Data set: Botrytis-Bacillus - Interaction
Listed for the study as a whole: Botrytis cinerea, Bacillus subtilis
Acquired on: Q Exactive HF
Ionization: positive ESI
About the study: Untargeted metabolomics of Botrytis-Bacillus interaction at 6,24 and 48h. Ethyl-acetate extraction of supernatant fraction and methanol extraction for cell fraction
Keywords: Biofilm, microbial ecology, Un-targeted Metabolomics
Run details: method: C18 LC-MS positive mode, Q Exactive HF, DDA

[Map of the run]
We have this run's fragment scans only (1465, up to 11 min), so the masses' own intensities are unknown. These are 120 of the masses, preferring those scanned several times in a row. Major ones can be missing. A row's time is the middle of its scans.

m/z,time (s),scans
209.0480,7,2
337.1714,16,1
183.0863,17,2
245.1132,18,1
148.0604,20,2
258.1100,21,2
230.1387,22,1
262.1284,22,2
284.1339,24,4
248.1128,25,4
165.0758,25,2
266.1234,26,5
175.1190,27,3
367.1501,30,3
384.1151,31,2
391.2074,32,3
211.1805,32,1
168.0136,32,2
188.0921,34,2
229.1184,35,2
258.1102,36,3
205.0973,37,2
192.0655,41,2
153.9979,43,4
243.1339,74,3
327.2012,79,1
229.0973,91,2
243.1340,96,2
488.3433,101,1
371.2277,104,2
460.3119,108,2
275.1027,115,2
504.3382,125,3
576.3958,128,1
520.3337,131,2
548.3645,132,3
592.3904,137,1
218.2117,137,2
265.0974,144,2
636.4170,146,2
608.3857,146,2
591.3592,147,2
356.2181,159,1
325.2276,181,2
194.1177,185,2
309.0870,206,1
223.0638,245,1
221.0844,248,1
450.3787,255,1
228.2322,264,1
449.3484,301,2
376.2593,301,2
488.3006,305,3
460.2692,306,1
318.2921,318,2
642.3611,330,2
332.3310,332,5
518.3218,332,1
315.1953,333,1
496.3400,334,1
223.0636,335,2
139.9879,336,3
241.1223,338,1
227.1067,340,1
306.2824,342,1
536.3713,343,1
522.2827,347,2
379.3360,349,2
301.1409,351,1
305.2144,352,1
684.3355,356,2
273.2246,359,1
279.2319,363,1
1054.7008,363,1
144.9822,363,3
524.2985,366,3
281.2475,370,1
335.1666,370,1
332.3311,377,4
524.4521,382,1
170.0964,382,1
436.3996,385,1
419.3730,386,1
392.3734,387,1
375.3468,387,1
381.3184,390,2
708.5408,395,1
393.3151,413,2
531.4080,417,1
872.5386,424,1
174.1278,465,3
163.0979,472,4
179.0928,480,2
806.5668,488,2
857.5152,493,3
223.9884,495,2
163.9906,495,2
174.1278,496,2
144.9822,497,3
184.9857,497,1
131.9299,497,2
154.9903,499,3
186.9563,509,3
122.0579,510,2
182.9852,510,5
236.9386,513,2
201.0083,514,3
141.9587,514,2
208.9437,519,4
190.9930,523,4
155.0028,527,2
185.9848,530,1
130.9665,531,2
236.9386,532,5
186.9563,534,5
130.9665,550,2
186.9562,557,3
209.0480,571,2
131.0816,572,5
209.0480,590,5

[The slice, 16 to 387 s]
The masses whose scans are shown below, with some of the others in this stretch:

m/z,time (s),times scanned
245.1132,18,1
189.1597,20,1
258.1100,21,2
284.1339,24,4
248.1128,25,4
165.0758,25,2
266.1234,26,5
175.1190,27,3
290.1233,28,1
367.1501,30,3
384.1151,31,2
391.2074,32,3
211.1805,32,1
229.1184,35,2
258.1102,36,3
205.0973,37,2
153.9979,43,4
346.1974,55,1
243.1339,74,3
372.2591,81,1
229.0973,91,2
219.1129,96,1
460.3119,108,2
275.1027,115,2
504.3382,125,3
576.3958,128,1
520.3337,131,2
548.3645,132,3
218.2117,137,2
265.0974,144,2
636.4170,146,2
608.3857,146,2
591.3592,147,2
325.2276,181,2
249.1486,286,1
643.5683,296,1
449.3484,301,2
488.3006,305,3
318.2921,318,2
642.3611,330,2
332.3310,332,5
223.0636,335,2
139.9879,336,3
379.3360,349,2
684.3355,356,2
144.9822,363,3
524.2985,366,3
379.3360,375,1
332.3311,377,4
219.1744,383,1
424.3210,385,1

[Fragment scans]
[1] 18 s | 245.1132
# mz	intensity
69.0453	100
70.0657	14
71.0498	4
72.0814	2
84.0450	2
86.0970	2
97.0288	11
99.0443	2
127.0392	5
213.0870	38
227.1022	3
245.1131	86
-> Peaks explained: 213.0870 C9H13N2O4+, 127.0392 C6H7O3+, 97.0288 C5H5O2+, 70.0657 C4H8N+, 69.0453 C3H5N2+. Ion C10H17N2O5+, likely [M+H]+ of C10H16N2O5; structure open. (p = 0.81)

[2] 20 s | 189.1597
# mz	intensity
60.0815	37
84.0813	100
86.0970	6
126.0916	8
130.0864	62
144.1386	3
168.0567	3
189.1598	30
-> Fragment formulas: 130.0864 C6H12NO2+, 84.0813 C5H10N+, 60.0815 C3H10N+. The ion is C9H21N2O2+. (p = 1.00)

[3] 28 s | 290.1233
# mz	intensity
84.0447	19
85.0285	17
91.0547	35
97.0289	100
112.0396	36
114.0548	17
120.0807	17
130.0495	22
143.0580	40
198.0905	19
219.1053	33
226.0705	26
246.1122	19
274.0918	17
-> Assigned product ions: 226.0705 C10H12NO5+, 112.0396 C5H6NO2+, 97.0289 C5H5O2+, 91.0547 C7H7+. The ion is C12H20NO7+. (p = 0.95)

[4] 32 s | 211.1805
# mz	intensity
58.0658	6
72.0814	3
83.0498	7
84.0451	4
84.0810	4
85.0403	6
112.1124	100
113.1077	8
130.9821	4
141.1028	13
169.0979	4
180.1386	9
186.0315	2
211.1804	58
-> Fragment formulas: 180.1386 C11H18NO+, 141.1028 C7H13N2O+, 113.1077 C6H13N2+, 112.1124 C7H14N+. The ion is C12H23N2O+. (p = 0.99)

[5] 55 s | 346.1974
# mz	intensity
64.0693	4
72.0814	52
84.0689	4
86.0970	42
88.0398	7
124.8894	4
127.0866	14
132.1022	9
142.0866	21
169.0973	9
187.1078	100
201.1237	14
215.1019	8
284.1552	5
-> Assigned ions: 187.1078 C8H15N2O3+, 86.0970 C5H12N+, 72.0814 C4H10N+. Ion C15H28N3O6+, likely [M+H]+ of C15H27N3O6; structure open. (p = 0.97). Likely class: Polypeptides.
Candidates for C15H27N3O6 [M+H]+, with the chance of each: Val-Asp-Ile, CCC(C)C(NC(=O)C(CC(=O)O)NC(=O)C(N)C(C)C)C(=O)O: 9%; Val-Asp-Leu, CC(C)CC(NC(=O)C(CC(=O)O)NC(=O)C(N)C(C)C)C(=O)O: 7%; something else: 84%

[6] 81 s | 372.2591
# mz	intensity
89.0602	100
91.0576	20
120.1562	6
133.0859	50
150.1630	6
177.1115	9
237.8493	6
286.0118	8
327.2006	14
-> Assigned ions: 133.0859 C6H13O3+, 89.0602 C4H9O2+. Ion C16H38NO8+, likely [M+NH4]+ of C16H34O8; structure open. (p = 0.96). Likely class: Organooxygen compounds.
Candidates for C16H34O8 [M+NH4]+, with the chance of each: CCOCCOCCOCCOCCOCCOCCOCCO: 19%; CC(C)(C)OOCCOCCOCCOCCOCCOCCO (in silico): 9%; something else: 72%

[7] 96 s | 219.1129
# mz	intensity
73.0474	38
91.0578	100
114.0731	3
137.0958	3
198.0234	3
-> The ion is C12H15N2O2+. This scan alone may not settle the call. Much of the strong signal is not assigned to this ion.

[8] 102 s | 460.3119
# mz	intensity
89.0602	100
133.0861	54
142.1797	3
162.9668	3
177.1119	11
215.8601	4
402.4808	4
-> Fragments: 177.1119 C8H17O4+, 133.0861 C6H13O3+, 89.0602 C4H9O2+. Ion C20H46NO10+, likely [M+NH4]+ of C20H42O10; structure open. (p = 0.97). Likely class: Organooxygen compounds.
Candidates for C20H42O10 [M+NH4]+, with the chance of each: OCCOCCOCCOCCOCCCCOCCOCCOCCOCCO: 48%; PEG-10EO, CCOCCOCCOCCOCCOCCOCCOCCOCCOCCO: 8%; something else: 44%

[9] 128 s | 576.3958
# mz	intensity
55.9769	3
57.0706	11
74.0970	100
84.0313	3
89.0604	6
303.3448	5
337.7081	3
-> By mass alone: 89.0604 C4H9O2+, 74.0970 C4H12N+.

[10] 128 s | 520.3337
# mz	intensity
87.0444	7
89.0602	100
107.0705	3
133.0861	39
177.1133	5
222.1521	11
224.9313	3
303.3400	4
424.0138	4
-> Peaks explained: 177.1133 C8H17O4+, 133.0861 C6H13O3+, 89.0602 C4H9O2+, 87.0444 C4H7O2+. undecaethylene glycol, OCCOCCOCCOCCOCCOCCOCCOCCOCCOCCOCCO; C22H46O12, [M+NH4]+. No standard was run. (p = 0.94).
Candidates for C22H46O12 [M+NH4]+, with the chance of each: undecaethylene glycol, OCCOCCOCCOCCOCCOCCOCCOCCOCCOCCOCCO: 94%; something else: 6%

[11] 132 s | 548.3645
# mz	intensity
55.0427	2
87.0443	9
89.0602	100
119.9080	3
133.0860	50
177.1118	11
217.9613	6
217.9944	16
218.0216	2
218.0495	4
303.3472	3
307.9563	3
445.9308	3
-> Fragment formulas: 177.1118 C8H17O4+, 133.0860 C6H13O3+, 89.0602 C4H9O2+, 87.0443 C4H7O2+. Ion C24H54NO12+, likely [M+NH4]+ of C24H50O12; structure open. (p = 0.91). Likely class: Organooxygen compounds.
Candidates for C24H50O12 [M+NH4]+, with the chance of each: CCOCCOCCOCCOCCOCCOCCOCCOCCOCCOCCOCCO (in silico): 13%; something else: 87%

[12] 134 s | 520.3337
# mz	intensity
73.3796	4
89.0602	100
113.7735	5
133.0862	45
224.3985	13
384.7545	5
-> Assigned product ions: 133.0862 C6H13O3+, 89.0602 C4H9O2+. Tentatively undecaethylene glycol, OCCOCCOCCOCCOCCOCCOCCOCCOCCOCCOCCO (C22H46O12, [M+NH4]+). (p = 0.65).
Candidates for C22H46O12 [M+NH4]+, with the chance of each: undecaethylene glycol, OCCOCCOCCOCCOCCOCCOCCOCCOCCOCCOCCO: 65%; something else: 35%

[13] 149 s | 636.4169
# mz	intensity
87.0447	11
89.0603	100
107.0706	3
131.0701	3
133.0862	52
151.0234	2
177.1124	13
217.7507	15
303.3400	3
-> Fragment formulas: 177.1124 C8H17O4+, 133.0862 C6H13O3+, 89.0603 C4H9O2+, 87.0447 C4H7O2+. Ion C28H62NO14+, likely [M+NH4]+ of C28H58O14; structure open. (p = 0.92).
Candidates for C28H58O14 [M+NH4]+, with the chance of each: CCOCCOCCOCCOCCOCCOCCOCCOCCOCCOCCOCCOCCOCCO: 19%; OCCOCCOCCOCCOCCOCCOCCCCOCCOCCOCCOCCOCCOCCO (in silico): 13%; something else: 68%

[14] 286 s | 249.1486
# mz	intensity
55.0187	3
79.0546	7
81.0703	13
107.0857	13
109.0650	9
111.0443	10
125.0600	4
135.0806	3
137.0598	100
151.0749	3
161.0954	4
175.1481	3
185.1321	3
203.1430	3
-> Fragment formulas: 137.0598 C8H9O2+, 107.0857 C8H11+. The ion is C15H21O3+. (p = 1.00)

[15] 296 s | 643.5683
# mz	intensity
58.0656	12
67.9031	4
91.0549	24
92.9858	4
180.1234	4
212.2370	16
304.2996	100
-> By mass alone: 91.0549 C7H7+, 58.0656 C3H8N+. Often a marker: 91.0549 (benzyl or tropylium); isomers are possible.

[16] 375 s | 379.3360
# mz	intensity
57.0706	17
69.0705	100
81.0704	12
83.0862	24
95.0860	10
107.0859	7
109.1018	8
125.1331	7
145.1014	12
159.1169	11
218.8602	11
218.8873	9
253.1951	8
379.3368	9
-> Fragments: 83.0862 C6H11+, 81.0704 C6H9+, 69.0705 C5H9+, 57.0706 C4H9+. Best ion formula, uncertain: C28H43+. (p = 0.81) Likely class: Steroids and steroid derivatives.

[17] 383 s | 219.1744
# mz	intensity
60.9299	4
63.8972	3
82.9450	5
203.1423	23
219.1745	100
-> The ion is C15H23O+. This scan alone may not settle the call.

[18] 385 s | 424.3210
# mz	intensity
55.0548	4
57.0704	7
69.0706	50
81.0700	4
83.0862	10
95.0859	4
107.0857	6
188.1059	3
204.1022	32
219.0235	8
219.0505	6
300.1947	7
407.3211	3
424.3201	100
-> Assigned product ions: 204.1022 C12H14NO2+, 107.0857 C8H11+, 95.0859 C7H11+, 83.0862 C6H11+, 69.0706 C5H9+, 57.0704 C4H9+. Best ion formula, uncertain: C28H42NO2+. (p = 0.67)

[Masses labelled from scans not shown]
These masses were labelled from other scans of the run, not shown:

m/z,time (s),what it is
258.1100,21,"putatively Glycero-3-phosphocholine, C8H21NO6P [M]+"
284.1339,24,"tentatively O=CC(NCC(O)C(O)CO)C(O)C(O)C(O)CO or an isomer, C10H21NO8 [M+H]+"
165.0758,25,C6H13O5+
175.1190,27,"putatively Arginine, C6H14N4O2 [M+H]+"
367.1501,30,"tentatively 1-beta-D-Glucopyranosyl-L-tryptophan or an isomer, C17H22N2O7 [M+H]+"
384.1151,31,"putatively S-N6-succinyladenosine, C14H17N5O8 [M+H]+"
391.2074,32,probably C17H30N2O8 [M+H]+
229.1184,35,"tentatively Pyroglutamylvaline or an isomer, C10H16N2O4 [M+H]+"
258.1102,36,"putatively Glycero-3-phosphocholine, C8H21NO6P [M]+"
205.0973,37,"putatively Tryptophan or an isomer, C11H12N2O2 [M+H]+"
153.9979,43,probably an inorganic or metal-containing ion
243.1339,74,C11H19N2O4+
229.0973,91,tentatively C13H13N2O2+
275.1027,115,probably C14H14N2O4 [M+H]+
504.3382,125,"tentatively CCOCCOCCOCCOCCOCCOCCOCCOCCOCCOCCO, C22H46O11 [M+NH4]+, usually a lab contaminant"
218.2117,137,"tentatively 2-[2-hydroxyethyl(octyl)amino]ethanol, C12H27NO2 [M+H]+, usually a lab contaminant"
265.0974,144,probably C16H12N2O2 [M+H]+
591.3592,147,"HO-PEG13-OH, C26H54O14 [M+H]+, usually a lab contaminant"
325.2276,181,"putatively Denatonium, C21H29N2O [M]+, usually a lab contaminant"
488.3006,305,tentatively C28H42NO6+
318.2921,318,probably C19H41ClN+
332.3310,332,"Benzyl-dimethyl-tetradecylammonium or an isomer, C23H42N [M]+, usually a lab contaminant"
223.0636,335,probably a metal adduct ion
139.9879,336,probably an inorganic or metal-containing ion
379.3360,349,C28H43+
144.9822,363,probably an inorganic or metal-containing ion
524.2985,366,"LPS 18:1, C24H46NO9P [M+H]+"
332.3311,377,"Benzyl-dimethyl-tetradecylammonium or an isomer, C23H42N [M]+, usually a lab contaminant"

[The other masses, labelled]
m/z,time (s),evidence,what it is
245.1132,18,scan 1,probably C10H16N2O5 [M+H]+
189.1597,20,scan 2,C9H21N2O2+
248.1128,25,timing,probably [M+H-2H2O]+ of the molecule that gives 284.1339 (tentatively O=CC(NCC(O)C(O)CO)C(O)C(O)C(O)CO or an isomer)
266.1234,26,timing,probably [M+H-H2O]+ of the molecule that gives 284.1339 (tentatively O=CC(NCC(O)C(O)CO)C(O)C(O)C(O)CO or an isomer)
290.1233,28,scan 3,C12H20NO7+
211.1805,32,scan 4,C12H23N2O+
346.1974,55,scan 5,probably C15H27N3O6 [M+H]+
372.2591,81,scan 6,probably C16H34O8 [M+NH4]+
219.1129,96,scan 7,probably C12H15N2O2+ (the spectrum may be mixed)
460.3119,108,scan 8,"probably C20H42O10 [M+NH4]+, in a PEG-type series, so probably a contaminant"
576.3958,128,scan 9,unknown
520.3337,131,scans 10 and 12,"undecaethylene glycol, C22H46O12 [M+NH4]+, usually a lab contaminant"
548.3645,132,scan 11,"probably C24H50O12 [M+NH4]+, in a PEG-type series, so probably a contaminant"
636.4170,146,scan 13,"probably C28H58O14 [M+NH4]+, in a PEG-type series, so probably a contaminant"
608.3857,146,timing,"probably [M+NH4]+ of the molecule that gives 591.3592 (HO-PEG13-OH), usually a lab contaminant"
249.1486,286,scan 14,C15H21O3+
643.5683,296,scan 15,unknown
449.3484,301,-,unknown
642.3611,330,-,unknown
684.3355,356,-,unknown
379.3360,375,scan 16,tentatively C28H43+
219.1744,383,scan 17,probably C15H23O+
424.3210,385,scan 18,tentatively C28H42NO2+

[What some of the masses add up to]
- At 24 s, 3 masses probably come from one molecule, tentatively O=CC(NCC(O)C(O)CO)C(O)C(O)C(O)CO or an isomer (C10H21NO8): 284.1339 [M+H]+, 266.1234 [M+H-H2O]+ and 248.1128 [M+H-2H2O]+.
- At 147 s, 2 masses probably come from one molecule, HO-PEG13-OH (C26H54O14), usually a lab contaminant: 591.3592 [M+H]+ and 608.3857 [M+NH4]+.